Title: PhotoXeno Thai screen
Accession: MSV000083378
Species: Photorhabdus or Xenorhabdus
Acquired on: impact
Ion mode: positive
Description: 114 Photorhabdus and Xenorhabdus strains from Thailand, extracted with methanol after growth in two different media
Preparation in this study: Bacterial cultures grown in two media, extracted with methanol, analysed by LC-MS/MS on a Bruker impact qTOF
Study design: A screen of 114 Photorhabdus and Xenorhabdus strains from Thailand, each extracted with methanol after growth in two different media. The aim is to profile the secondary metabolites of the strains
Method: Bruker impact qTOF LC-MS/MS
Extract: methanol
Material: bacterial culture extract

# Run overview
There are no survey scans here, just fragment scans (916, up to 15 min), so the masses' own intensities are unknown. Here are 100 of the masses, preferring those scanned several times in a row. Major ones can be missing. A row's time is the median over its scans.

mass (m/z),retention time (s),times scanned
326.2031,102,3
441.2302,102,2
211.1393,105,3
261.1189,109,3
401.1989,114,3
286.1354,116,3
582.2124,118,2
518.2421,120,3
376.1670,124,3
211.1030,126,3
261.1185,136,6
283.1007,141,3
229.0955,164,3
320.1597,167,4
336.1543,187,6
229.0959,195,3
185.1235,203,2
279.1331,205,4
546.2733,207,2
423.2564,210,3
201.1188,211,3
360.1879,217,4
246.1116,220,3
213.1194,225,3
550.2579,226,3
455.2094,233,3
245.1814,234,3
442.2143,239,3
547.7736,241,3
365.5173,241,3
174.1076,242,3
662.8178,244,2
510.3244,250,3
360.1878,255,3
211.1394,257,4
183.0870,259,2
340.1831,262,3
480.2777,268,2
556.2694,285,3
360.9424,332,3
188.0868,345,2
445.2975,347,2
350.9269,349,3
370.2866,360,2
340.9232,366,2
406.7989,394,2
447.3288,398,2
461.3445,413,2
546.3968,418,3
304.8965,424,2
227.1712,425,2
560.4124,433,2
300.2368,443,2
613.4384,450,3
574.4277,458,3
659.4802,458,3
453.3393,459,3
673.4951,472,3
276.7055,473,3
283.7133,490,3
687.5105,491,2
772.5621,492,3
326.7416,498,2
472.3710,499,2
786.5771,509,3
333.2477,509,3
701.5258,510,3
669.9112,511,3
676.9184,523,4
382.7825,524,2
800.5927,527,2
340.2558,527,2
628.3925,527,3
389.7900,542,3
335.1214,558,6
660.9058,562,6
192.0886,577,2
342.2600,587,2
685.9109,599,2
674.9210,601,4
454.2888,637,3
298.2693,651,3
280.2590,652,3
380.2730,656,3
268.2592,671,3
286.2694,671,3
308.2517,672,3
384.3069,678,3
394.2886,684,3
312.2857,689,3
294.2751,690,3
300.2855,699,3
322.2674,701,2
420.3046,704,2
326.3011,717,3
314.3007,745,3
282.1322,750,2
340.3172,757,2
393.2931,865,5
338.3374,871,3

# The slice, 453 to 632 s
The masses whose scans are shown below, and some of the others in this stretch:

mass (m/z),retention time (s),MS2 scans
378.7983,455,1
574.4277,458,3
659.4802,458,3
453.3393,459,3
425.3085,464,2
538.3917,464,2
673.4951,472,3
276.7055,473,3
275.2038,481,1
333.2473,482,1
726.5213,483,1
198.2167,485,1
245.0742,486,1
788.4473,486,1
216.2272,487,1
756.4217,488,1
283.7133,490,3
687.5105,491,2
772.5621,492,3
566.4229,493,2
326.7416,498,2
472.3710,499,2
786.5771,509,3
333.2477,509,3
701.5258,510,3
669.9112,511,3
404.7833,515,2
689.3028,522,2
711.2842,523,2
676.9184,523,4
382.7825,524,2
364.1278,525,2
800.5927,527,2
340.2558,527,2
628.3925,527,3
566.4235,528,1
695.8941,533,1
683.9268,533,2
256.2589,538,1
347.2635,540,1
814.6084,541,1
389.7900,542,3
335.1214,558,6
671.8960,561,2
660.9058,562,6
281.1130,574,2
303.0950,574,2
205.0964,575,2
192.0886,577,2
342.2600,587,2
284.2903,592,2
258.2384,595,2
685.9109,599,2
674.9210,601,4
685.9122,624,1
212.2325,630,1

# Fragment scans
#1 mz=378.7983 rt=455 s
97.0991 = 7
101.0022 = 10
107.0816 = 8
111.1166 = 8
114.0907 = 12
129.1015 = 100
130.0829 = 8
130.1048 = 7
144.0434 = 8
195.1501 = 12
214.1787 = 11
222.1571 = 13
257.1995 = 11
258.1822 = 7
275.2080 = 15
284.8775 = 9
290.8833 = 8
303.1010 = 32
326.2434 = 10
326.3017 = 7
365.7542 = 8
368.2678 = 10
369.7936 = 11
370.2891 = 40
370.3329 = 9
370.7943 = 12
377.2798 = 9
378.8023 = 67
Low-mass fragments fit 111.1166 C8H15+, 97.0991 C7H13+.

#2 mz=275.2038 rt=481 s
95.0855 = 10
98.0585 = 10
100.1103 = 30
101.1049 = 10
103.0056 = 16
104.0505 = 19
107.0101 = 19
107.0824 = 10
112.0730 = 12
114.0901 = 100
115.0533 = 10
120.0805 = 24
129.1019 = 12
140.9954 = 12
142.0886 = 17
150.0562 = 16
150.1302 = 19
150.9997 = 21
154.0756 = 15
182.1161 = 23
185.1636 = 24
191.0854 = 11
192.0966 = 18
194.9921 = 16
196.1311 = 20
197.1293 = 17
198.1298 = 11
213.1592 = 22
Low-mass fragments fit 101.1049 C5H13N2+, 100.1103 C6H14N+, 95.0855 C7H11+.

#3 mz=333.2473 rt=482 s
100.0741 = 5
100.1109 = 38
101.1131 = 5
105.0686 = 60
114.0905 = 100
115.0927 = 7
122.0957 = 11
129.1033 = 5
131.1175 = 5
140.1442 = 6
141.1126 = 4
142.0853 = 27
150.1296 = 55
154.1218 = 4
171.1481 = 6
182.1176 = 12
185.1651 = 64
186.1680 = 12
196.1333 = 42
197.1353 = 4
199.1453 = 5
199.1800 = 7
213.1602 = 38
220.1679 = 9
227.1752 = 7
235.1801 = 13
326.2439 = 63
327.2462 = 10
Low-mass fragments fit 140.1442 C9H18N+, 100.1109 C6H14N+.

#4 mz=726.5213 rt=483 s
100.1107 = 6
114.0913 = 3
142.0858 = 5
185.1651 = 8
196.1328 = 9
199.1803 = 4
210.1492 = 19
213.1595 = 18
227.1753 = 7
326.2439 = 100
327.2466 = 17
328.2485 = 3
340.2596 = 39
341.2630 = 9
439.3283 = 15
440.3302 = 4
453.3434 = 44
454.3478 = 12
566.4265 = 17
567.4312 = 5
Likely formula C40H67N7O5 ([M+H]+, ion C40H68N7O5+).
Fragment ions:
- 100.1107 C6H14N+
- 142.0858 C7H12NO2+
- 185.1651 C10H21N2O+
- 196.1328 C11H18NO2+
- 210.1492 C12H20NO2+
- 213.1595 C11H21N2O2+
- 227.1753 C12H23N2O2+

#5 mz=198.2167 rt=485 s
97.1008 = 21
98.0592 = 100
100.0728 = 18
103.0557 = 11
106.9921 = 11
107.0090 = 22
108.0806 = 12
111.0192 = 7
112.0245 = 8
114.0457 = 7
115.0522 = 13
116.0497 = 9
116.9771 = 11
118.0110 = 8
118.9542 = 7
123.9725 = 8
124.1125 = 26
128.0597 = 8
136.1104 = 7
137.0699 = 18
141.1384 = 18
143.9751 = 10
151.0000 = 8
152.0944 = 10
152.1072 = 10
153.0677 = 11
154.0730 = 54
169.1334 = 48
Unknown.

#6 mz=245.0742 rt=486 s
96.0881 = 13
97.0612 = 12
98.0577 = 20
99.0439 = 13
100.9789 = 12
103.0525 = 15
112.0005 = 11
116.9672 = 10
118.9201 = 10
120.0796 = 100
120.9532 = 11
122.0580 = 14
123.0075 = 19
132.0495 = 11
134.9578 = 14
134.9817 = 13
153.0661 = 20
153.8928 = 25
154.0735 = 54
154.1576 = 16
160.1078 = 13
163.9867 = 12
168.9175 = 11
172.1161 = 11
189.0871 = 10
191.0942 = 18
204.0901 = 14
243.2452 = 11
Low-mass fragments fit 112.0005 C4H2NO3+. Tentative formulas, best first: C9H13N2O6+ 0.11.

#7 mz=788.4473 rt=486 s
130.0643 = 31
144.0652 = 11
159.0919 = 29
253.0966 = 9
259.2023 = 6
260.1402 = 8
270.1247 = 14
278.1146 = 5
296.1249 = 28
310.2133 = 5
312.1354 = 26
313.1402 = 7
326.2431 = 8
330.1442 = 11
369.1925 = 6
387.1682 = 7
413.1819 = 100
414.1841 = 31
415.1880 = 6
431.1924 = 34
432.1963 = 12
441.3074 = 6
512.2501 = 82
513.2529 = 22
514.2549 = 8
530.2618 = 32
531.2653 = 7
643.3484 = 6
Likely formula C39H61N7O10 ([M+H]+, ion C39H62N7O10+).
Fragment ions:
- 130.0643 C9H8N+
- 144.0652 C6H10NO3+
- 159.0919 C10H11N2+
- 253.0966 C15H13N2O2+

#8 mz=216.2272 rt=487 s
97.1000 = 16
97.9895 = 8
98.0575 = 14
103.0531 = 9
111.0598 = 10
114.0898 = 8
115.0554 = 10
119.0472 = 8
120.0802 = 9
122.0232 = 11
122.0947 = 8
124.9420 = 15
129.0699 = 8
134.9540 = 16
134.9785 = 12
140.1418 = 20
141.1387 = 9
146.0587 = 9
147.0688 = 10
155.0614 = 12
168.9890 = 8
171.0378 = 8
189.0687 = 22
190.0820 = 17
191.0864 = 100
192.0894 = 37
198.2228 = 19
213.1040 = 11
Unassigned.

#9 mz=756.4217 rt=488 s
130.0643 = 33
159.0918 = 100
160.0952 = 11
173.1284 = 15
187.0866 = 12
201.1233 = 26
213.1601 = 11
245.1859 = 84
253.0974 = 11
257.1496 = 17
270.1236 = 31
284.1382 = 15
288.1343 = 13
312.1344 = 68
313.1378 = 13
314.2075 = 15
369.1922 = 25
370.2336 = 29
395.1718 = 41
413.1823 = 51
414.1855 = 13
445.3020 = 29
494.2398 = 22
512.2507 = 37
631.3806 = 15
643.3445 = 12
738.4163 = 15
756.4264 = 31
Tentatively CCC(C)C1NC(=O)C(C(C)C)NC(=O)C(C(C)O)NC(=O)C(Cc2c[nH]c3ccccc23)NC(=O)C(NC(C)=O)C(C)OC(=O)C(CC(C)C)NC1=O or a related isomer (C38H57N7O9, [M+H]+). Class: Peptidomimetics.
Chance of each structure for C38H57N7O9 [M+H]+:
- CCC(C)C1NC(=O)C(C(C)C)NC(=O)C(C(C)O)NC(=O)C(Cc2c[nH]c3ccccc23)NC(=O)C(NC(C)=O)C(C)OC(=O)C(CC(C)C)NC1=O, p=0.38
- not listed, p=0.62
Fragment ions:
- 130.0643 C9H8N+
- 159.0918 C10H11N2+
- 173.1284 C8H17N2O2+
- 187.0866 C11H11N2O+
- 201.1233 C9H17N2O3+
- 284.1382 C16H18N3O2+
- 512.2507 C26H34N5O6+
- 738.4163 C38H56N7O8+ (H2O lost)
- 756.4264 C38H58N7O9+ (precursor)

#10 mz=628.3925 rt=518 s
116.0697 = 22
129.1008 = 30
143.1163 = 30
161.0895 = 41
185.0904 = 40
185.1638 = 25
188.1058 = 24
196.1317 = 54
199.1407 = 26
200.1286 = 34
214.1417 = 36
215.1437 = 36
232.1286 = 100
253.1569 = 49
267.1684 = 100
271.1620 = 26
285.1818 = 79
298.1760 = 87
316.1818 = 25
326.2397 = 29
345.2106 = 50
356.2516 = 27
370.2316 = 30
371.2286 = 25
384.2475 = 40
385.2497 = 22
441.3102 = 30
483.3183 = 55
Low-mass fragments fit 161.0895 C6H13N2O3+, 116.0697 C5H10NO2+.

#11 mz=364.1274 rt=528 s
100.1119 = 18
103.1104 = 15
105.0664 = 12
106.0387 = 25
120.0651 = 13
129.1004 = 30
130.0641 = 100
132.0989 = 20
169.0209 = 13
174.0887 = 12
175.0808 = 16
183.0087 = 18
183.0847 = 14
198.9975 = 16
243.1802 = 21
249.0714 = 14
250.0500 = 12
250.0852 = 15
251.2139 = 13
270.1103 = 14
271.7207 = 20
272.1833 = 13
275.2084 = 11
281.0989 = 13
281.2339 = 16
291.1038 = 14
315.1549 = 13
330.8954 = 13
Low-mass fragments fit 103.1104 C6H15O+, 100.1119 C6H14N+.

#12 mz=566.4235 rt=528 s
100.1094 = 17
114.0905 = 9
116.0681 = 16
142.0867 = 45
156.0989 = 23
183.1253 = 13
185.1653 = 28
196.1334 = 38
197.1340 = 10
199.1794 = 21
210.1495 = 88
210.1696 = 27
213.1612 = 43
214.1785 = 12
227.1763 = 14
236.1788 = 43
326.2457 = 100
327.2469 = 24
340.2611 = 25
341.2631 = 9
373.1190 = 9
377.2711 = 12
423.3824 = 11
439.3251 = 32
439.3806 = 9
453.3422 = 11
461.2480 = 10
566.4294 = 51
Best ion formula, uncertain: C30H56N5O5+.
Fragment ions:
- 114.0905 C6H12NO+
- 142.0867 C7H12NO2+
- 185.1653 C10H21N2O+
- 196.1334 C11H18NO2+
- 199.1794 C11H23N2O+
- 210.1495 C12H20NO2+
- 210.1696 C10H20N5+
- 213.1612 C16H21+
- 214.1785 C12H24NO2+
- 326.2457 C17H32N3O3+
- 340.2611 C18H34N3O3+
- 377.2711 C17H37N4O5+
- 423.3824 C27H51O3+
- 566.4294 C30H56N5O5+ (precursor)

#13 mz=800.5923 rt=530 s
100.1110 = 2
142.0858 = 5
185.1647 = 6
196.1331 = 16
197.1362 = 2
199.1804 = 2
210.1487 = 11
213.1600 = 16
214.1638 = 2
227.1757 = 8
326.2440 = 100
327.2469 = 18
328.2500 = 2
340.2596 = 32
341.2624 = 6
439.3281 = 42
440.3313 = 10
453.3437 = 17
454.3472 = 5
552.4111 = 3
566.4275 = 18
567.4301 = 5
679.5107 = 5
Likely formula C44H77N7O6 ([M+H]+, ion C44H78N7O6+).
Chance of each structure for C44H77N7O6 [M+H]+:
- Rhabdopeptide 5, CNC(CC(C)C)C(=O)N(C)C(C(=O)NC(C(=O)N(C)C(C(=O)N(C)C(C(=O)N(C)C(C(=O)NCCc1ccccc1)C(C)C)C(C)C)C(C)C)C(C)C)C(C)C, p=0.15
- CNC(CC(C)C)C(=O)NC(C(=O)N(C)C(C(=O)N(C)C(C(=O)N(C)C(C(=O)N(C)C(C(=O)NCCc1ccccc1)C(C)C)C(C)C)C(C)C)C(C)C)C(C)C, p=0.05
- CC(C)C(NC(=O)C(C(C)C)N(C)C)C(=O)N(C)C(C(=O)N(C)C(C(=O)N(C)C(C(=O)N(C)C(C(=O)NCCc1ccccc1)C(C)C)C(C)C)C(C)C)C(C)C (in silico), p=0.05
- not listed, p=0.75
Fragment ions:
- 142.0858 C7H12NO2+
- 185.1647 C10H21N2O+
- 196.1331 C11H18NO2+
- 210.1487 C12H20NO2+

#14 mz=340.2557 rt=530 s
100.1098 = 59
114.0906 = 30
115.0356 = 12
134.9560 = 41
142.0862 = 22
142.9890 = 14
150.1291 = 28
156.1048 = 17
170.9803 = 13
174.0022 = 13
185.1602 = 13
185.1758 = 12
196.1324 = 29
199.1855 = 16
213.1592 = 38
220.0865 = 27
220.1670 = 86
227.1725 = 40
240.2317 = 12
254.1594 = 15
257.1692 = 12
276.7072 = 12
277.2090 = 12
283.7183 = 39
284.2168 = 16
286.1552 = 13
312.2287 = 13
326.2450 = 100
Low-mass fragments fit 100.1098 C6H14N+. Tentative formulas, best first: C18H34N3O3+ 0.09.

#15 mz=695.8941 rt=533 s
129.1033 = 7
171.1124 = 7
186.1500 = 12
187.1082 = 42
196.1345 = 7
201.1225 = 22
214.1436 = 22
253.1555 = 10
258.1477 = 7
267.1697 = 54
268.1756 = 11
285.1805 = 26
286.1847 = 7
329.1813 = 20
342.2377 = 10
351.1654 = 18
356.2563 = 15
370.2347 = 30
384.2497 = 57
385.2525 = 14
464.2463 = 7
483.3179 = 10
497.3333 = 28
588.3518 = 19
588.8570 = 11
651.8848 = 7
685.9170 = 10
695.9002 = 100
No annotation.

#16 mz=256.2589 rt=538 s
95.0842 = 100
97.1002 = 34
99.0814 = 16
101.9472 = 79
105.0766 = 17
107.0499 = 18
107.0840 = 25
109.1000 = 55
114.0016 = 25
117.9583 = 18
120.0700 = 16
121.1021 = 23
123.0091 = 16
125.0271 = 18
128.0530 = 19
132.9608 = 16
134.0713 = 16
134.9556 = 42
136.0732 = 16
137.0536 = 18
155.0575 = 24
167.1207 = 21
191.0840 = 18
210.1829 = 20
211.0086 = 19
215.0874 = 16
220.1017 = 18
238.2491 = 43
Best ion formula, uncertain: C16H34NO+. A better scan would help confirm this. Much of the strong signal is not assigned to this ion.

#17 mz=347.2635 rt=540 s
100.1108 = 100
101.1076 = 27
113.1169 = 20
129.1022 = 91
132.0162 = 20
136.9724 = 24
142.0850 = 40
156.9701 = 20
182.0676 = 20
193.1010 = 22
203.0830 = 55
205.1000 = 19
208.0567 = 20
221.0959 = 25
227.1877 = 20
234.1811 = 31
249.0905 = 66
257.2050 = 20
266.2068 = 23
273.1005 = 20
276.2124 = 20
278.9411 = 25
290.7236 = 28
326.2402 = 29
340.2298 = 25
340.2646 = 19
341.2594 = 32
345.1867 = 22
Low-mass fragments fit 101.1076 C5H13N2+, 100.1108 C6H14N+.

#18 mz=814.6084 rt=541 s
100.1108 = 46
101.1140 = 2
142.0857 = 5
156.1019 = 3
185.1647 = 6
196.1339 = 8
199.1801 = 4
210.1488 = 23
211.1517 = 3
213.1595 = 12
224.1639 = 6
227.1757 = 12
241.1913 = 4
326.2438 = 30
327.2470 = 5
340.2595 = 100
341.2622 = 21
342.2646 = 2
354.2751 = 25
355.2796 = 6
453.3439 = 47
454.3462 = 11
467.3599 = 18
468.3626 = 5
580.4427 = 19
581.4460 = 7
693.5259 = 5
Best ion formula, uncertain: C45H80N7O6+.
Fragment ions:
- 100.1108 C6H14N+
- 142.0857 C7H12NO2+
- 185.1647 C10H21N2O+
- 196.1339 C11H18NO2+
- 199.1801 C11H23N2O+
- 210.1488 C12H20NO2+
- 213.1595 C11H21N2O2+
- 224.1639 C13H22NO2+

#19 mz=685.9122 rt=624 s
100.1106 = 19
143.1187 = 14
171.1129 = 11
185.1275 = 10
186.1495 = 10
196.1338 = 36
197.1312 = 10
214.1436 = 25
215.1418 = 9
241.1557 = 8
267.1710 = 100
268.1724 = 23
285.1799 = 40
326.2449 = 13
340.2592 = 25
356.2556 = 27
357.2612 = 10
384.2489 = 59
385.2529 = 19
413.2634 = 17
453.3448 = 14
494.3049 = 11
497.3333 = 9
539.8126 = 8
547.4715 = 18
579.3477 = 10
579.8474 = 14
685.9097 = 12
Low-mass fragments fit 143.1187 C7H15N2O+, 100.1106 C6H14N+.

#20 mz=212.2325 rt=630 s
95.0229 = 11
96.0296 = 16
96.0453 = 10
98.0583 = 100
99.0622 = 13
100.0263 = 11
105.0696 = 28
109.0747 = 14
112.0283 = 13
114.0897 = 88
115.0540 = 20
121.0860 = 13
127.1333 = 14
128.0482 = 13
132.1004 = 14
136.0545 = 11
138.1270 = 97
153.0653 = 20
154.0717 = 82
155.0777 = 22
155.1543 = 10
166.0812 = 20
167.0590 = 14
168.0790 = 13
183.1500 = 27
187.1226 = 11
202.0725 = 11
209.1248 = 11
Unknown.

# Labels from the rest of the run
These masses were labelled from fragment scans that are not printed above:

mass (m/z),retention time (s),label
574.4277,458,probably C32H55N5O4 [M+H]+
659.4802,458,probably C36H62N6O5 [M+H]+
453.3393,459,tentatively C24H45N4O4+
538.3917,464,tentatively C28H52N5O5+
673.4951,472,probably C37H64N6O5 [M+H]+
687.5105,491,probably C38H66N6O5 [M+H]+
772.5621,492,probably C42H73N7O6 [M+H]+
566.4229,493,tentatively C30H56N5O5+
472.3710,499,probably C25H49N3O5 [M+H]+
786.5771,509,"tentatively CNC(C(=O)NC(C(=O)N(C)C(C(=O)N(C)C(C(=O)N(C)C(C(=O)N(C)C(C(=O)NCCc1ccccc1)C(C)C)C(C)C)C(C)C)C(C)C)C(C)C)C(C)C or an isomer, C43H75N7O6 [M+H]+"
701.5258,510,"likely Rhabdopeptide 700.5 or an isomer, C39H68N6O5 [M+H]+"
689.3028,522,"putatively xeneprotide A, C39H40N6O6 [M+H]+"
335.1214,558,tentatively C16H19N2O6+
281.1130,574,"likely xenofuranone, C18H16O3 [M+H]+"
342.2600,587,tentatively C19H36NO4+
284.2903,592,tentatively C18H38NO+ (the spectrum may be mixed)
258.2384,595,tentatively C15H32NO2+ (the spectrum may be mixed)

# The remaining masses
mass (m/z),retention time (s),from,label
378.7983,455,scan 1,no label
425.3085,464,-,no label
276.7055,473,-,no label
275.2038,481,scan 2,no label
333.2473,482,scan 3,no label
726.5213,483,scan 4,probably C40H67N7O5 [M+H]+
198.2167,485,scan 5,no label
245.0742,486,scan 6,no label
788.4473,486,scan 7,probably C39H61N7O10 [M+H]+
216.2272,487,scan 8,no label
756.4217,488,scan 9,"tentatively CCC(C)C1NC(=O)C(C(C)C)NC(=O)C(C(C)O)NC(=O)C(Cc2c[nH]c3ccccc23)NC(=O)C(NC(C)=O)C(C)OC(=O)C(CC(C)C)NC1=O or an isomer, C38H57N7O9 [M+H]+"
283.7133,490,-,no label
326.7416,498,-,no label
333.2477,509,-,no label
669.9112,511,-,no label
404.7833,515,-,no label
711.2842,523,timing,probably [M+Na]+ of the molecule that gives 689.3028 (putatively xeneprotide A)
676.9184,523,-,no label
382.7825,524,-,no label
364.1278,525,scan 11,no label
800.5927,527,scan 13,probably C44H77N7O6 [M+H]+
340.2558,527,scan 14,no label
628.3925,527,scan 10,no label
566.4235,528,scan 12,tentatively C30H56N5O5+
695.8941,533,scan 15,no label
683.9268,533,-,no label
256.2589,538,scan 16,tentatively C16H34NO+ (the spectrum may be mixed)
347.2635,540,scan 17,no label
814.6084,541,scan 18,tentatively C45H80N7O6+
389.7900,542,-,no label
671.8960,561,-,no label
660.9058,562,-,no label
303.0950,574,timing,probably [M+Na]+ of the molecule that gives 281.1130 (likely xenofuranone)
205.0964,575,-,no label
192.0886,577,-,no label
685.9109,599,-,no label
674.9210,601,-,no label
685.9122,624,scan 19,no label
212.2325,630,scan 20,no label

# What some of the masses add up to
- At 522 s, 2 masses probably come from one molecule, putatively xeneprotide A (C39H40N6O6): 689.3028 [M+H]+ and 711.2842 [M+Na]+.
- At 574 s, 2 masses probably come from one molecule, likely xenofuranone (C18H16O3): 281.1130 [M+H]+ and 303.0950 [M+Na]+.